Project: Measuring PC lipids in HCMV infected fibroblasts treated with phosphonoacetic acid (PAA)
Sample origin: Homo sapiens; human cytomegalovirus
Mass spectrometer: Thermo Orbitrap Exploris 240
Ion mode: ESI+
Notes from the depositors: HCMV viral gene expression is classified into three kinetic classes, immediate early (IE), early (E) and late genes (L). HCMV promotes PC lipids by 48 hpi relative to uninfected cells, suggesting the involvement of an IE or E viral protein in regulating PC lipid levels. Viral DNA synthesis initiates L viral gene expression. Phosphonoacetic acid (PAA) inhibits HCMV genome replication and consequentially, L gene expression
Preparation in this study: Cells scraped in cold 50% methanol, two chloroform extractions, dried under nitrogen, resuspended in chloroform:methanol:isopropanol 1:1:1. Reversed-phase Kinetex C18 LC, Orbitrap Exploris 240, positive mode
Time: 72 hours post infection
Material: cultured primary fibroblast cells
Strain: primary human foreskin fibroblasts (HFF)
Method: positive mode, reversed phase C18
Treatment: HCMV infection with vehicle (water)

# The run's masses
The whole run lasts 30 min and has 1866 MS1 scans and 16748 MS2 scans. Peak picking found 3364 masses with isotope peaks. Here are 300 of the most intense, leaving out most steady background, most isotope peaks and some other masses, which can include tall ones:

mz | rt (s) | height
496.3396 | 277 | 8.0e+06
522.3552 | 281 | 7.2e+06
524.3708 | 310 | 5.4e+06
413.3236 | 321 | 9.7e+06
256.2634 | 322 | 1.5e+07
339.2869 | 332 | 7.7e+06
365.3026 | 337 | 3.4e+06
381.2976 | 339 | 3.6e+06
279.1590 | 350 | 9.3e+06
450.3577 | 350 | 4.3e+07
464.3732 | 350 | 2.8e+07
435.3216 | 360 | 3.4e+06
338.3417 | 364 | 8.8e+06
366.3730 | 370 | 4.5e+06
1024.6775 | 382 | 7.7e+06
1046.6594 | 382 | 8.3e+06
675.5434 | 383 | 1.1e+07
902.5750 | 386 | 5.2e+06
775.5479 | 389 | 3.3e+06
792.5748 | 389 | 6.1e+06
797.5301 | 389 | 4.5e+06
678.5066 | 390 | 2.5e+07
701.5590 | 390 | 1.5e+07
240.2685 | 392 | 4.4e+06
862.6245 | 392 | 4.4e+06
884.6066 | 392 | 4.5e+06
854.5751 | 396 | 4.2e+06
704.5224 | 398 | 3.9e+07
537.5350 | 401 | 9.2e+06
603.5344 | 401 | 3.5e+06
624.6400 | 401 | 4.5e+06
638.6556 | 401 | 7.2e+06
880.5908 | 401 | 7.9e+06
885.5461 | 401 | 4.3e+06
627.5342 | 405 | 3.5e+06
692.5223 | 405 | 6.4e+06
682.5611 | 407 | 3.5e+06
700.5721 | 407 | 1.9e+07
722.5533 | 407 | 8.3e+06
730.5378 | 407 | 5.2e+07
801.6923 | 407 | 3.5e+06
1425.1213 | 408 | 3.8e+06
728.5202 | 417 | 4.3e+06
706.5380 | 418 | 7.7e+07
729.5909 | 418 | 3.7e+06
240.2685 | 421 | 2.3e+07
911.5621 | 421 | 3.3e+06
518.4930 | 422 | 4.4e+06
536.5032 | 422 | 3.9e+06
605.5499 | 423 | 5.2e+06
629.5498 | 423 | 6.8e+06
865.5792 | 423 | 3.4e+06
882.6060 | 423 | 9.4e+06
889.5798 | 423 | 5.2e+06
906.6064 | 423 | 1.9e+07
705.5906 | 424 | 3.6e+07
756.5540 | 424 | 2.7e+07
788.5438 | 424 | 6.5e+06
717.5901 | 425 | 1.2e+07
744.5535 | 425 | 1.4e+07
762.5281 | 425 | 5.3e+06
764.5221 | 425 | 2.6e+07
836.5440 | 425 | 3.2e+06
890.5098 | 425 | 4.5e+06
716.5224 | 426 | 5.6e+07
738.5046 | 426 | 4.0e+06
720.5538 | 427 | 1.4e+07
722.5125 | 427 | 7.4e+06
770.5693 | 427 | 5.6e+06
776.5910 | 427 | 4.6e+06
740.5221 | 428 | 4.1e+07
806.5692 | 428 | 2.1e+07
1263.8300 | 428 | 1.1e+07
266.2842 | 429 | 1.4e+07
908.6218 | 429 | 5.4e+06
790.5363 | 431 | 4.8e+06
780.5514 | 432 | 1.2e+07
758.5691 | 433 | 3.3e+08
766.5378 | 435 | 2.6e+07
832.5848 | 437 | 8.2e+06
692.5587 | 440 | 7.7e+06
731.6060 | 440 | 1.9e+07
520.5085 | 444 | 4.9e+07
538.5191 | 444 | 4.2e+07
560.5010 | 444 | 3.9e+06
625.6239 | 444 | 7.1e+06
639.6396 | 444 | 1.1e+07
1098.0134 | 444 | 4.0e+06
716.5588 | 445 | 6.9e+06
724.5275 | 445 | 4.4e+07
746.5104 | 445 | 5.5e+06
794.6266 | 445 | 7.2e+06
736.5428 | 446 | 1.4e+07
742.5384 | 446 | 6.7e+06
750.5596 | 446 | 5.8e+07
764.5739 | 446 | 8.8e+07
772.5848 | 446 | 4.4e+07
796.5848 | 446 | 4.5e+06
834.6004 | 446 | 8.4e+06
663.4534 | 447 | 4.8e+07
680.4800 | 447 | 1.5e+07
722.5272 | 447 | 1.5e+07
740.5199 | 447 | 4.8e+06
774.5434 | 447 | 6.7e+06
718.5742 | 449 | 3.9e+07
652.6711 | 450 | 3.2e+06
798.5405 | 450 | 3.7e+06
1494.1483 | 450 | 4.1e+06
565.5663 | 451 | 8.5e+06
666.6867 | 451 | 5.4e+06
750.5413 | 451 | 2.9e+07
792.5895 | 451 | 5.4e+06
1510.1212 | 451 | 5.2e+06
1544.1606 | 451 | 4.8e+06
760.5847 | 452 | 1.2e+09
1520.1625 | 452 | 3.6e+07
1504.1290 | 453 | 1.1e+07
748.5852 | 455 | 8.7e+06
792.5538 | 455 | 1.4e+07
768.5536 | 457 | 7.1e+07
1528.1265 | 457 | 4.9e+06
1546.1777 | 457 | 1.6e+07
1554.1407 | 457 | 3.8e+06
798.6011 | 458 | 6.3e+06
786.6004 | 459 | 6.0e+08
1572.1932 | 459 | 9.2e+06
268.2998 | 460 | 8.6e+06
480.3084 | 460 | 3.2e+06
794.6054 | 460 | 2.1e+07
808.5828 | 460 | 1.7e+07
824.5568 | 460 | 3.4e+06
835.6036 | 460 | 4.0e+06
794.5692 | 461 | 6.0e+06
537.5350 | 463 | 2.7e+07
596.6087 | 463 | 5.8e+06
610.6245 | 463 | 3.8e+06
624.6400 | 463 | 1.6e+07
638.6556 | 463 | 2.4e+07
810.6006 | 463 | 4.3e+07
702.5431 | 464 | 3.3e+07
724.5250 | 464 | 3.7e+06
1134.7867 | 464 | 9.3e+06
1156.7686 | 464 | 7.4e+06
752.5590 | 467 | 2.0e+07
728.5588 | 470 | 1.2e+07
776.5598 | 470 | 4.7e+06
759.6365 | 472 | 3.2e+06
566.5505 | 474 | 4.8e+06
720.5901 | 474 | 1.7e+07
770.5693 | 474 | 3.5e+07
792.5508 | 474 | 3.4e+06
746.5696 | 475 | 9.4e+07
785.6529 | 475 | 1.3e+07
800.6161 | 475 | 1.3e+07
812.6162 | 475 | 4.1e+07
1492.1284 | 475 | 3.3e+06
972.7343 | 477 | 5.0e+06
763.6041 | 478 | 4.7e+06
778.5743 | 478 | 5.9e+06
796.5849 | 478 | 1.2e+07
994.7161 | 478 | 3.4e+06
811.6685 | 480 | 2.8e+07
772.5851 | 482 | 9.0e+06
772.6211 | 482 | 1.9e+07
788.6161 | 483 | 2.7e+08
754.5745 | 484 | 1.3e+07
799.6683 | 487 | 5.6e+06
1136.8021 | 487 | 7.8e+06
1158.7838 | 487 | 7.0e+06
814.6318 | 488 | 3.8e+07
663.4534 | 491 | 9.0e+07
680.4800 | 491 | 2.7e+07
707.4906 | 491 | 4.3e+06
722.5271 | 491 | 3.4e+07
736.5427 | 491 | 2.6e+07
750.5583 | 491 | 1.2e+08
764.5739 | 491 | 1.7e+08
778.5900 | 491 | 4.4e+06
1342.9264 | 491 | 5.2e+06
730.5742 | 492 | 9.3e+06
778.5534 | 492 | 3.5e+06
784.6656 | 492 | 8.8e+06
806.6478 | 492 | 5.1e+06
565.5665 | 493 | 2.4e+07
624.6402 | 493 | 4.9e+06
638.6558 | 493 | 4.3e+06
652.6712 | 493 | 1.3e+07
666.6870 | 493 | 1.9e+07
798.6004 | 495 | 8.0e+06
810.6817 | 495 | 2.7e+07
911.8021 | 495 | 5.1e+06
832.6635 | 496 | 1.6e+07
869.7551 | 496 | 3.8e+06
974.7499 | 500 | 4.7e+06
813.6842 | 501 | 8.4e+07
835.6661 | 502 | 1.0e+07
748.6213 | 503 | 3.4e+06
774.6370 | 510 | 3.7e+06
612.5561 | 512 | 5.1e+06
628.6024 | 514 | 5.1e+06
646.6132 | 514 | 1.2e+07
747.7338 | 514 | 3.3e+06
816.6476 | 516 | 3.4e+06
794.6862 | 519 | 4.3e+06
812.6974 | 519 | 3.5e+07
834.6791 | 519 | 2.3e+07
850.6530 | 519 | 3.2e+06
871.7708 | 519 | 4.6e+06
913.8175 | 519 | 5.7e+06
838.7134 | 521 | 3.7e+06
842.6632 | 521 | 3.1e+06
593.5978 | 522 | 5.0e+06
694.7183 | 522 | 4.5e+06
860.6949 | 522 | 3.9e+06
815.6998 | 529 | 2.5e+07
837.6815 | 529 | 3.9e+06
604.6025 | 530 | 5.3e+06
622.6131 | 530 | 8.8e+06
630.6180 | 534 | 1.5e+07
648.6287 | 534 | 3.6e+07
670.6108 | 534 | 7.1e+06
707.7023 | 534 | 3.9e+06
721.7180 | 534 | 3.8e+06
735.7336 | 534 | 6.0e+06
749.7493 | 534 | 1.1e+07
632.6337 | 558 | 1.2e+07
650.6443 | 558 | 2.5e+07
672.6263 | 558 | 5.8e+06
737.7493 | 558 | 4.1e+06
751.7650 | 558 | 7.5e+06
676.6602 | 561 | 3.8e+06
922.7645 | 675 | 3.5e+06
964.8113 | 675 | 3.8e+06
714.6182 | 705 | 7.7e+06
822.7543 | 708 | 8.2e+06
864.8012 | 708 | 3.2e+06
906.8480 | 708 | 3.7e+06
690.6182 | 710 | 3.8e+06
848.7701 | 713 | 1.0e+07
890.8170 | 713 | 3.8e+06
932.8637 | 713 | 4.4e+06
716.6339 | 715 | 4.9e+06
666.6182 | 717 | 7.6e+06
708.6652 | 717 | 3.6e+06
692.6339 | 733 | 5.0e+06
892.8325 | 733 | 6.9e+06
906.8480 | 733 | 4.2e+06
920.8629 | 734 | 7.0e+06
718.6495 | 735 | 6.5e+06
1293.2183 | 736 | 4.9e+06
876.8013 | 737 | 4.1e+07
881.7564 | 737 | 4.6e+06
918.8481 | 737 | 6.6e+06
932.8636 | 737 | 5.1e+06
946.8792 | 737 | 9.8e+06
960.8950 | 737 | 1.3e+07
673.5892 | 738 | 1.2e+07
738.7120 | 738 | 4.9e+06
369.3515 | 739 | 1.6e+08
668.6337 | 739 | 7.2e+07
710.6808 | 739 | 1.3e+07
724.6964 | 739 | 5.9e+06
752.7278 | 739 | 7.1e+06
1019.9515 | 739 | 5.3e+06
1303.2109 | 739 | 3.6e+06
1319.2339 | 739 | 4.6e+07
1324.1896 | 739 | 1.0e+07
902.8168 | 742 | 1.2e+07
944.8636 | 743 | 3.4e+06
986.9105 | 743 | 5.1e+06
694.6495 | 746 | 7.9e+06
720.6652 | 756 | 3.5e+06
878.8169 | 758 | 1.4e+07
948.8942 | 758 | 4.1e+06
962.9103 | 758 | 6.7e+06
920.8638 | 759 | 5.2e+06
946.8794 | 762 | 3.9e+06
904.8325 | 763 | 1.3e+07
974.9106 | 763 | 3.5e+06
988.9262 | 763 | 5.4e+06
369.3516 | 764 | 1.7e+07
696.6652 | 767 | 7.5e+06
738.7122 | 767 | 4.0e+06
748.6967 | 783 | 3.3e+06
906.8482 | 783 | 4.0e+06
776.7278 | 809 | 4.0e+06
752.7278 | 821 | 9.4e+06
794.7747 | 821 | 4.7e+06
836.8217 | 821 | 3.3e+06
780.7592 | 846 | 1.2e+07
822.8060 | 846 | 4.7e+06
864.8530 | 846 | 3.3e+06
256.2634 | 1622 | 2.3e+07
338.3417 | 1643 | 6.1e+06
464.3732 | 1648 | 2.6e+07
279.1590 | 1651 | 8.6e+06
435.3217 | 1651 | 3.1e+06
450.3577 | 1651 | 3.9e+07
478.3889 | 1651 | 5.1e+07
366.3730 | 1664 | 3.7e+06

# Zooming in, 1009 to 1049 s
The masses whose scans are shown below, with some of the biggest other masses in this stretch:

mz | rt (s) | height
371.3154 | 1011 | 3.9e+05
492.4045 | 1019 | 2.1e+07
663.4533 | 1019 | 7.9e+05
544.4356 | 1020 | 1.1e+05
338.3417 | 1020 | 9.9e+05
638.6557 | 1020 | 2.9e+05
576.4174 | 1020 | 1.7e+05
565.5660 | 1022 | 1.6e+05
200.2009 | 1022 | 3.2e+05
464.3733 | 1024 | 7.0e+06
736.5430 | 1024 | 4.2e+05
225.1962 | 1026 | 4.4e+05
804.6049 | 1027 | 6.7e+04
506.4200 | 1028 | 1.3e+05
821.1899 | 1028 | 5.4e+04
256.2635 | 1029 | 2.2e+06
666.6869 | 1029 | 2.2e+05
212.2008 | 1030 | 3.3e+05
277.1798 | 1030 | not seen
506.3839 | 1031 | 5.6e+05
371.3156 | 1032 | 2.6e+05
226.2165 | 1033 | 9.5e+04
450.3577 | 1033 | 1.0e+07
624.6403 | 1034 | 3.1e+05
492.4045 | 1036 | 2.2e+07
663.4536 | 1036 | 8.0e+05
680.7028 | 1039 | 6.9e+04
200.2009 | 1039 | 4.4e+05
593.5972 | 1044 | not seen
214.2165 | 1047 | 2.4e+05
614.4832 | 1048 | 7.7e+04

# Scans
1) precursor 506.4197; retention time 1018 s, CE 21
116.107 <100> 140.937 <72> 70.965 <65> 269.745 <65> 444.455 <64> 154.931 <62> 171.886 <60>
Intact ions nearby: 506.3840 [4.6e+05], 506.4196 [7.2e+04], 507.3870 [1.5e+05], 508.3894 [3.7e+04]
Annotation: Best ion formula, uncertain: C31H56NO4+. This scan alone may not settle the call. Some main peaks are unassigned, so the spectrum may be mixed. The spectrum may be mixed.

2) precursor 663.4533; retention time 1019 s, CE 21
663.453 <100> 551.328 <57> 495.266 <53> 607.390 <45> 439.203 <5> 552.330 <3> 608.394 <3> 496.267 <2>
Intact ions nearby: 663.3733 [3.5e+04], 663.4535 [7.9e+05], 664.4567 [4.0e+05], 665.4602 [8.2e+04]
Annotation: [M+H]+ of C42H63O4P, probably Tris(2,4-di-tert-butylphenyl)phosphate, CC(C)(C)c1ccc(OP(=O)(Oc2ccc(C(C)(C)C)cc2C(C)(C)C)Oc2ccc(C(C)(C)C)cc2C(C)(C)C)c(C(C)(C)C)c1. Confidence 0.81. Likely class: Organic phosphoric acids and derivatives.
Possible structures for C42H63O4P [M+H]+ (probability): 0.81 Tris(2,4-di-tert-butylphenyl)phosphate, CC(C)(C)c1ccc(OP(=O)(Oc2ccc(C(C)(C)C)cc2C(C)(C)C)Oc2ccc(C(C)(C)C)cc2C(C)(C)C)c(C(C)(C)C)c1; 0.19 other
Peaks: 439.203 C26H32O4P+; 495.266 C30H40O4P+ (C12H24 lost); 551.328 C34H48O4P+ (C8H16 lost); 607.390 C38H56O4P+ (C4H8 lost); 663.453 C42H64O4P+ (precursor)

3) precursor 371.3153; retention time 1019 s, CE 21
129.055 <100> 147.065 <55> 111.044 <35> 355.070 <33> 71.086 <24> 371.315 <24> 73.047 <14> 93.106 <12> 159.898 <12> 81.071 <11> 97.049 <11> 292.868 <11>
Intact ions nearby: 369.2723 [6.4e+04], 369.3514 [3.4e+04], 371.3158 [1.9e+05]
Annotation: [M+H]+ of C22H42O4, probably Di(2-ethylhexyl) adipate, CCCCC(CC)COC(=O)CCCCC(=O)OCC(CC)CCCC. Confidence 0.87. Likely class: Fatty Acyls.
Possible structures for C22H42O4 [M+H]+ (probability): 0.87 Di(2-ethylhexyl) adipate, CCCCC(CC)COC(=O)CCCCC(=O)OCC(CC)CCCC; 0.03 Dioctyl adipate, CCCCCCCCOC(=O)CCCCC(=O)OCCCCCCCC; 0.10 other
Peaks: 71.086 C5H11+; 81.071 C6H9+; 111.044 C6H7O2+; 129.055 C6H9O3+; 147.065 C6H11O4+; 371.315 C22H43O4+ (precursor)

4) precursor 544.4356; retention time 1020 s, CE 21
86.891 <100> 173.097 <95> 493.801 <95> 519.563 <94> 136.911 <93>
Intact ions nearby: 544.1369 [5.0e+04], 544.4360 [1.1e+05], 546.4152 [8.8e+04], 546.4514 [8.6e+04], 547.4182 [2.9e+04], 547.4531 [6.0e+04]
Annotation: Best ion formula, uncertain: C34H58NO4+.

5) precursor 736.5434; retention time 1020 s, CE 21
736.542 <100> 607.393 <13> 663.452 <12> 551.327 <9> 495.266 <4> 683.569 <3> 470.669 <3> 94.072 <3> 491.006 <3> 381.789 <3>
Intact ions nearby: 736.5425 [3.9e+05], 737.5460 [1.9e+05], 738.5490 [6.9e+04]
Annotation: Best ion formula, uncertain: C51H71NNaO+. This scan alone may not settle the call. Confidence 0.78.
Peaks: 495.266 C35H36NaO+; 551.327 C39H44NaO+ (C12H27N lost); 607.393 C43H52NaO+ (C8H19N lost); 663.452 C47H60NaO+ (C4H11N lost); 736.542 C51H71NNaO+ (precursor)

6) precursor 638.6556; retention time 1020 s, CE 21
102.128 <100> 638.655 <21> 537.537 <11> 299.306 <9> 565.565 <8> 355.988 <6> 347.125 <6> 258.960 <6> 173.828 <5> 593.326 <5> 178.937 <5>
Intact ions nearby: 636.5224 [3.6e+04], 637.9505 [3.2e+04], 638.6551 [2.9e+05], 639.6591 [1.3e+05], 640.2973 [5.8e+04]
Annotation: Tentative formulas, best first: C40H84N3O2+, score 0.27. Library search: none.

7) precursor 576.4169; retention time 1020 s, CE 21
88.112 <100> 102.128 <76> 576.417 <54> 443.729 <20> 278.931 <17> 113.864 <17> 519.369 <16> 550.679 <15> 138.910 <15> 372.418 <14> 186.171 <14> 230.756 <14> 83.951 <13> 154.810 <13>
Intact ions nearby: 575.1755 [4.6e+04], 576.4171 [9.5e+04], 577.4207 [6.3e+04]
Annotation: No confident formula. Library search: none.

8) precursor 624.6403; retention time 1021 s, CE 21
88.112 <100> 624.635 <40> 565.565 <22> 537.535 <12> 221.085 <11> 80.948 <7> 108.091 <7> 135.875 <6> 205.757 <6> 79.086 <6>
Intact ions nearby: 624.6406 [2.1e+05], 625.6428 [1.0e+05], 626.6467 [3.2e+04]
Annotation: Tentative formulas, best first: C39H82N3O2+, score 0.37. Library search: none.

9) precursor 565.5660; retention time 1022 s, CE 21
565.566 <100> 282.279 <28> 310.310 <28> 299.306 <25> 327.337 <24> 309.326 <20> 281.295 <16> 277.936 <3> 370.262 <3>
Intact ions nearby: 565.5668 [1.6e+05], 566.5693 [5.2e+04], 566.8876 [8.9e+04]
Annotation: [M+H]+ of C36H72N2O2; probably N-[2-(hexadecanoylamino)ethyl]octadecanamide, CCCCCCCCCCCCCCCCCC(=O)NCCNC(=O)CCCCCCCCCCCCCCC or a near isomer. Confidence 0.73.
Peaks: 281.295 C18H37N2+; 282.279 C18H36NO+; 299.306 C18H39N2O+; 309.326 C20H41N2+; 310.310 C20H40NO+; 327.337 C20H43N2O+; 565.566 C36H73N2O2+ (precursor)

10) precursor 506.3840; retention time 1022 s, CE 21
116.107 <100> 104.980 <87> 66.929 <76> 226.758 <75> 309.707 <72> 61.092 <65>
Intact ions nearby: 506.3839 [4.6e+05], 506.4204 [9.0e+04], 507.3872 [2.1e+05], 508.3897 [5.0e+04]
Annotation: Best ion formula, uncertain: C30H52NO5+. Some main peaks are unassigned, so the spectrum may be mixed.

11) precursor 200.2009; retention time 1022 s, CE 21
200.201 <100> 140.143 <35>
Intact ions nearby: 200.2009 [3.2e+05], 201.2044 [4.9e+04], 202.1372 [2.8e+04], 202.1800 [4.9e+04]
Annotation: C12H26NO+; most likely C12H25NO as [M+H]+. No structure assigned. Confidence 0.76.
Peaks: 140.143 C9H18N+ (C3H8O lost); 200.201 C12H26NO+ (precursor)

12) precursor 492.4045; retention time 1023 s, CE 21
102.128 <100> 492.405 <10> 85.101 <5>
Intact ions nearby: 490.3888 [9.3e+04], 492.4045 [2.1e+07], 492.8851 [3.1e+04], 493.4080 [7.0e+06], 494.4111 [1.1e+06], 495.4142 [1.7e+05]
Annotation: Best ion formula, uncertain: C30H54NO4+. Confidence 0.51.
Peaks: 85.101 C6H13+; 102.128 C6H16N+; 492.405 C30H54NO4+ (precursor)

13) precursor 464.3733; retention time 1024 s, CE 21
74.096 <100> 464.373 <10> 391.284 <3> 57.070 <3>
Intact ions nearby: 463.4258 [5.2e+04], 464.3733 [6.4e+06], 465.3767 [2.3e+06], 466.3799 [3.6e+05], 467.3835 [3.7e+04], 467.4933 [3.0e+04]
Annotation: Best ion formula, uncertain: C28H50NO4+. Confidence 0.71.
Peaks: 74.096 C4H12N+; 464.373 C28H50NO4+ (precursor)

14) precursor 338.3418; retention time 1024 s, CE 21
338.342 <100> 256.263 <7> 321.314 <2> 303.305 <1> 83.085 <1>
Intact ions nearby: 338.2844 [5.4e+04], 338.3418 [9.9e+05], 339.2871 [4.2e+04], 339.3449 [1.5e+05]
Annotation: C22H44NO+; most likely C22H43NO as [M+H]+. No structure assigned. Confidence 0.75.
Possible structures for C22H43NO [M+H]+ (probability): 0.11 N-cyclohexylhexadecanamide, CCCCCCCCCCCCCCCC(=O)NC1CCCCC1; 0.89 other
Peaks: 83.085 C6H11+; 256.263 C16H34NO+ (C6H10 lost); 303.305 C22H39+ (H2O + NH3 lost); 321.314 C22H41O+ (NH3 lost); 338.342 C22H44NO+ (precursor)

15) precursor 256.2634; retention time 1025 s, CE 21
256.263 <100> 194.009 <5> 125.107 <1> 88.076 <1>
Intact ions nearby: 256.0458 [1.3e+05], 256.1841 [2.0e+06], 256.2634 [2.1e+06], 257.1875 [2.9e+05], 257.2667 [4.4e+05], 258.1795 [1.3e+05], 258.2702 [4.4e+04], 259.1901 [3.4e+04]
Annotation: Ion formula C16H34NO+; adduct and structure open. Possibly formed in the source. The spectrum may be mixed.

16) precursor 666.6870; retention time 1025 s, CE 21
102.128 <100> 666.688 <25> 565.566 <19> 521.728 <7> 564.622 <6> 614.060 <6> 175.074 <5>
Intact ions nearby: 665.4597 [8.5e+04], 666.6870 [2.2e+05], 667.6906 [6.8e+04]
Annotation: Tentative formulas, best first: C42H88N3O2+, score 0.30. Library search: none.

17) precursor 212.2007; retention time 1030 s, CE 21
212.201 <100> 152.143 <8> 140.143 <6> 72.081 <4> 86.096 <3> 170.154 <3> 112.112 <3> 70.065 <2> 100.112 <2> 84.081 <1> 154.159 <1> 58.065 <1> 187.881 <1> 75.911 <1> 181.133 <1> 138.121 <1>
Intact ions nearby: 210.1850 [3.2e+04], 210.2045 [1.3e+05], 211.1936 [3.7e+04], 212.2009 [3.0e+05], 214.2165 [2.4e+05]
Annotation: Ion formula C13H26NO+; adduct and structure open. Confidence 0.99.
Peaks: 58.065 C3H8N+ (C10H18O lost); 70.065 C4H8N+ (C9H18O lost); 72.081 C4H10N+ (C9H16O lost); 84.081 C5H10N+ (C8H16O lost); 86.096 C5H12N+ (C8H14O lost); 100.112 C6H14N+ (C7H12O lost); 112.112 C7H14N+ (C6H12O lost); 140.143 C9H18N+ (C4H8O lost); 152.143 C10H18N+ (C3H8O lost); 154.159 C10H20N+ (C3H6O lost); 170.154 C10H20NO+ (C3H6 lost); 212.201 C13H26NO+ (precursor)

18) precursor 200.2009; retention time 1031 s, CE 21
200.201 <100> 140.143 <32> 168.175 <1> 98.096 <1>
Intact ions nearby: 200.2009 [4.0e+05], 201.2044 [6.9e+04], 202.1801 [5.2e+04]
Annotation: Ion formula C12H26NO+; adduct and structure open. Confidence 1.00.
Peaks: 140.143 C9H18N+ (C3H8O lost); 200.201 C12H26NO+ (precursor)

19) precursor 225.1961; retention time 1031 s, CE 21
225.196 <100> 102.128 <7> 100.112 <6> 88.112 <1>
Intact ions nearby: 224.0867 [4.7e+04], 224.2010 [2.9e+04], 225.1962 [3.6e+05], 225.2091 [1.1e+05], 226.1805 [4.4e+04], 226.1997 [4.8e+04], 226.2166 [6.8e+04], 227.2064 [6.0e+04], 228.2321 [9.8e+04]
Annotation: Best structure, with high confidence: Dicyclohexylurea, O=C(NC1CCCCC1)NC1CCCCC1 (C13H24N2O, [M+H]+). Confidence 0.92. Likely class: Organic carbonic acids and derivatives.
Possible structures for C13H24N2O [M+H]+ (probability): 0.92 Dicyclohexylurea, O=C(NC1CCCCC1)NC1CCCCC1; 0.08 other
Peaks: 88.112 C5H14N+ (C8H11NO lost); 100.112 C6H14N+ (C7H11NO lost); 102.128 C6H16N+ (C7H9NO lost); 225.196 C13H25N2O+ (precursor)

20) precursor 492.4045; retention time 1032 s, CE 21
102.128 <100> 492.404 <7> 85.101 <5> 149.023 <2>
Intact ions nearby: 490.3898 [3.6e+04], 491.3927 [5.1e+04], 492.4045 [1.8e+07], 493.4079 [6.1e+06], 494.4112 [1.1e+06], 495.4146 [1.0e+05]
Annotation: Best ion formula, uncertain: C30H54NO4+. Confidence 0.81.
Peaks: 85.101 C6H13+; 492.404 C30H54NO4+ (precursor)

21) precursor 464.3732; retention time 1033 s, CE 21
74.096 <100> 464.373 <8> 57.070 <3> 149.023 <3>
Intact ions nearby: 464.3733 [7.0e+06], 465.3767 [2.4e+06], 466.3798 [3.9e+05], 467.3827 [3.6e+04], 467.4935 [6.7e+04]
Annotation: Best ion formula, uncertain: C28H50NO4+. Confidence 0.78.
Peaks: 74.096 C4H12N+; 464.373 C28H50NO4+ (precursor)

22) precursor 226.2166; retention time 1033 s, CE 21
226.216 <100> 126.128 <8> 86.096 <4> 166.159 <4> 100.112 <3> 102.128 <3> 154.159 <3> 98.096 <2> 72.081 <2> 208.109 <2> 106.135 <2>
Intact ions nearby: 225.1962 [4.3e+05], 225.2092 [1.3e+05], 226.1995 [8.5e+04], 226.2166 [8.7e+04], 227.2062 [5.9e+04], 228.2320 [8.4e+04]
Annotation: Best ion formula, uncertain: C14H28NO+. Confidence 0.84.
Peaks: 72.081 C4H10N+ (C10H18O lost); 86.096 C5H12N+ (C9H16O lost); 98.096 C6H12N+ (C8H16O lost); 100.112 C6H14N+ (C8H14O lost); 102.128 C6H16N+ (C8H12O lost); 126.128 C8H16N+ (C6H12O lost); 154.159 C10H20N+ (C4H8O lost); 166.159 C11H20N+ (C3H8O lost); 226.216 C14H28NO+ (precursor)

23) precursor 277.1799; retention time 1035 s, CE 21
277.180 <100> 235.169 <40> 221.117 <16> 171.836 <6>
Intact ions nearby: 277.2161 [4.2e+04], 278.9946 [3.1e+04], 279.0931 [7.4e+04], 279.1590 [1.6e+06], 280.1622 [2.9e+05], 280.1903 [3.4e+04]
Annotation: Ion formula C17H25O3+; adduct and structure open. Confidence 0.99.
Peaks: 221.117 C13H17O3+ (C4H8 lost); 235.169 C15H23O2+ (C2H2O lost); 277.180 C17H25O3+ (precursor)

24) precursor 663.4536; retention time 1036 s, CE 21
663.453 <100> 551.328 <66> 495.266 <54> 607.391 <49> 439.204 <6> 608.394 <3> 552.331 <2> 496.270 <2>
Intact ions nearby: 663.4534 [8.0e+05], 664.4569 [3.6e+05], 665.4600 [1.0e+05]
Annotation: Level 2: Tris(2,4-di-tert-butylphenyl)phosphate | C42H63O4P | [M+H]+ | CC(C)(C)c1ccc(OP(=O)(Oc2ccc(C(C)(C)C)cc2C(C)(C)C)Oc2ccc(C(C)(C)C)cc2C(C)(C)C)c(C(C)(C)C)c1. Belongs to Organic acids and derivatives > Organic phosphoric acids and derivatives.
Peaks: 439.204 C26H32O4P+; 495.266 C30H40O4P+ (C12H24 lost); 551.328 C34H48O4P+ (C8H16 lost); 607.391 C38H56O4P+ (C4H8 lost); 663.453 C42H64O4P+ (precursor)

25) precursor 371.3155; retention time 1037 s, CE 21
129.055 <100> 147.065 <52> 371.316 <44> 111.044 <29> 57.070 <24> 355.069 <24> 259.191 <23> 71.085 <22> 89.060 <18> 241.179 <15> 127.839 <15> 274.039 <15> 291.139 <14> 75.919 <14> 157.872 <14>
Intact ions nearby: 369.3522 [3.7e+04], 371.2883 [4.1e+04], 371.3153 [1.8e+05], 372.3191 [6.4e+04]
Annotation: Tentative: Di(2-ethylhexyl) adipate (C22H42O4, [M+H]+), CCCCC(CC)COC(=O)CCCCC(=O)OCC(CC)CCCC, or a close isomer. Belongs to Lipids and lipid-like molecules > Fatty Acyls.
Peaks: 57.070 C4H9+; 71.085 C5H11+; 111.044 C6H7O2+; 129.055 C6H9O3+; 147.065 C6H11O4+; 241.179 C14H25O3+ (C8H18O lost); 259.191 C14H27O4+ (C8H16 lost); 371.316 C22H43O4+ (precursor)

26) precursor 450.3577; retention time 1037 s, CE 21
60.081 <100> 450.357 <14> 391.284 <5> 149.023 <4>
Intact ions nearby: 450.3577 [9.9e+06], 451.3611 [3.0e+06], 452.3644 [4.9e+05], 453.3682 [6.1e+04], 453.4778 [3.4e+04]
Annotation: Ion formula C27H48NO4+; adduct and structure open. Confidence 0.97.
Peaks: 60.081 C3H10N+; 149.023 C8H5O3+; 391.284 C24H39O4+ (C3H9N lost); 450.357 C27H48NO4+ (precursor)

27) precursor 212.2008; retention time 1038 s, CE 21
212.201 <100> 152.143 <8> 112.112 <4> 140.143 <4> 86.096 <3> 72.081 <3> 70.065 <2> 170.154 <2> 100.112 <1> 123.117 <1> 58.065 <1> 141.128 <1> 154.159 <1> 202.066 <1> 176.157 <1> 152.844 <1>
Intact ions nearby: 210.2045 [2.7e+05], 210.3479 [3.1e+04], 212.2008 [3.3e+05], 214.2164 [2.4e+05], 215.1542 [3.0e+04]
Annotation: Ion formula C13H26NO+; adduct and structure open. Confidence 0.99.
Peaks: 58.065 C3H8N+ (C10H18O lost); 70.065 C4H8N+ (C9H18O lost); 72.081 C4H10N+ (C9H16O lost); 86.096 C5H12N+ (C8H14O lost); 100.112 C6H14N+ (C7H12O lost); 112.112 C7H14N+ (C6H12O lost); 123.117 C9H15+ (C4H11NO lost); 140.143 C9H18N+ (C4H8O lost); 141.128 C9H17O+ (C4H9N lost); 152.143 C10H18N+ (C3H8O lost); 154.159 C10H20N+ (C3H6O lost); 170.154 C10H20NO+ (C3H6 lost); 212.201 C13H26NO+ (precursor)

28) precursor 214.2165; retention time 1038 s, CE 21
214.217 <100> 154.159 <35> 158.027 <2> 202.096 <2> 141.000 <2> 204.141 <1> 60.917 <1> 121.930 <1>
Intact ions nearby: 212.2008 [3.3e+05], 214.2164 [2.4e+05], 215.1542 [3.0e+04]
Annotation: C13H28NO+; most likely C13H27NO as [M+H]+. No structure assigned. Confidence 0.93.
Peaks: 154.159 C10H20N+ (C3H8O lost); 214.217 C13H28NO+ (precursor)

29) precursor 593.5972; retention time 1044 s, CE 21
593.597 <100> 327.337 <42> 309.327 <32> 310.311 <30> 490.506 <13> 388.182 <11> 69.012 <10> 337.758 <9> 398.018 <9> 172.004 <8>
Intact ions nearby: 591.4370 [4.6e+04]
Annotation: Best ion formula, uncertain: C38H77N2O2+. This scan alone may not settle the call.

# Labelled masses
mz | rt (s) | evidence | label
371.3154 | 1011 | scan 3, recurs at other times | likely Di(2-ethylhexyl) adipate, C22H42O4 [M+H]+, usually a lab contaminant (perhaps background, or a peak's tail)
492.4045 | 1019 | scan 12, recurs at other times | tentatively C30H54NO4+ (perhaps background, or a peak's tail)
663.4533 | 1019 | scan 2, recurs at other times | likely Tris(2,4-di-tert-butylphenyl)phosphate, C42H63O4P [M+H]+, usually a lab contaminant (perhaps background, or a peak's tail)
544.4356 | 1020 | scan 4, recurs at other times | tentatively C34H58NO4+ (perhaps background, or a peak's tail)
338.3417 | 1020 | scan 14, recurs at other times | probably C22H43NO [M+H]+ (perhaps background, or a peak's tail)
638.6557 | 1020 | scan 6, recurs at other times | unassigned (perhaps background, or a peak's tail)
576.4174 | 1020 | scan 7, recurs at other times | unassigned (perhaps background, or a peak's tail)
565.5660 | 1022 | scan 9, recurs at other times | likely N-[2-(hexadecanoylamino)ethyl]octadecanamide or an isomer, C36H72N2O2 [M+H]+, usually a lab contaminant (perhaps background, or a peak's tail)
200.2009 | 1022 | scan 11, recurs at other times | probably C12H25NO [M+H]+ (perhaps background, or a peak's tail)
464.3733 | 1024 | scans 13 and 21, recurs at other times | tentatively C28H50NO4+ (perhaps background, or a peak's tail)
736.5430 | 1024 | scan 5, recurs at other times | tentatively C51H71NNaO+ (perhaps background, or a peak's tail)
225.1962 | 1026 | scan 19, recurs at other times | Dicyclohexylurea, C13H24N2O [M+H]+, usually a lab contaminant (perhaps background, or a peak's tail)
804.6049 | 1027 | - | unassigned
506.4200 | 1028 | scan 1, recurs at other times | tentatively C31H56NO4+ (the spectrum may be mixed) (perhaps background, or a peak's tail)
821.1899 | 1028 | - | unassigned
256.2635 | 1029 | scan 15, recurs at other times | probably C16H34NO+ (the spectrum may be mixed) (perhaps background, or a peak's tail)
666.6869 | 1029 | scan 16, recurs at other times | unassigned (perhaps background, or a peak's tail)
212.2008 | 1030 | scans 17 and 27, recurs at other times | C13H26NO+ (perhaps background, or a peak's tail)
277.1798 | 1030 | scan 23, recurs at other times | C17H25O3+ (not in the survey scan, so doubtful) (perhaps background, or a peak's tail)
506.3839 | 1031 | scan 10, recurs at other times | tentatively C30H52NO5+ (the spectrum may be mixed) (perhaps background, or a peak's tail)
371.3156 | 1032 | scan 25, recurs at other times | tentatively Di(2-ethylhexyl) adipate or an isomer, C22H42O4 [M+H]+, usually a lab contaminant (perhaps background, or a peak's tail)
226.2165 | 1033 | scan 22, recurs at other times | tentatively C14H28NO+ (perhaps background, or a peak's tail)
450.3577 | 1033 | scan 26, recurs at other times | C27H48NO4+ (perhaps background, or a peak's tail)
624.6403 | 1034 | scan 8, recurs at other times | unassigned (perhaps background, or a peak's tail)
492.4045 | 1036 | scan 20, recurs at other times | tentatively C30H54NO4+ (perhaps background, or a peak's tail)
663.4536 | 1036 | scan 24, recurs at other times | putatively Tris(2,4-di-tert-butylphenyl)phosphate, C42H63O4P [M+H]+, usually a lab contaminant (perhaps background, or a peak's tail)
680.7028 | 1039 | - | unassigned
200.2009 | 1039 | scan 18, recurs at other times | C12H26NO+ (perhaps background, or a peak's tail)
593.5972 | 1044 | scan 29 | tentatively C38H77N2O2+ (not in the survey scan, so doubtful)
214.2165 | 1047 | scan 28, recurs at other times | probably C13H27NO [M+H]+ (perhaps background, or a peak's tail)
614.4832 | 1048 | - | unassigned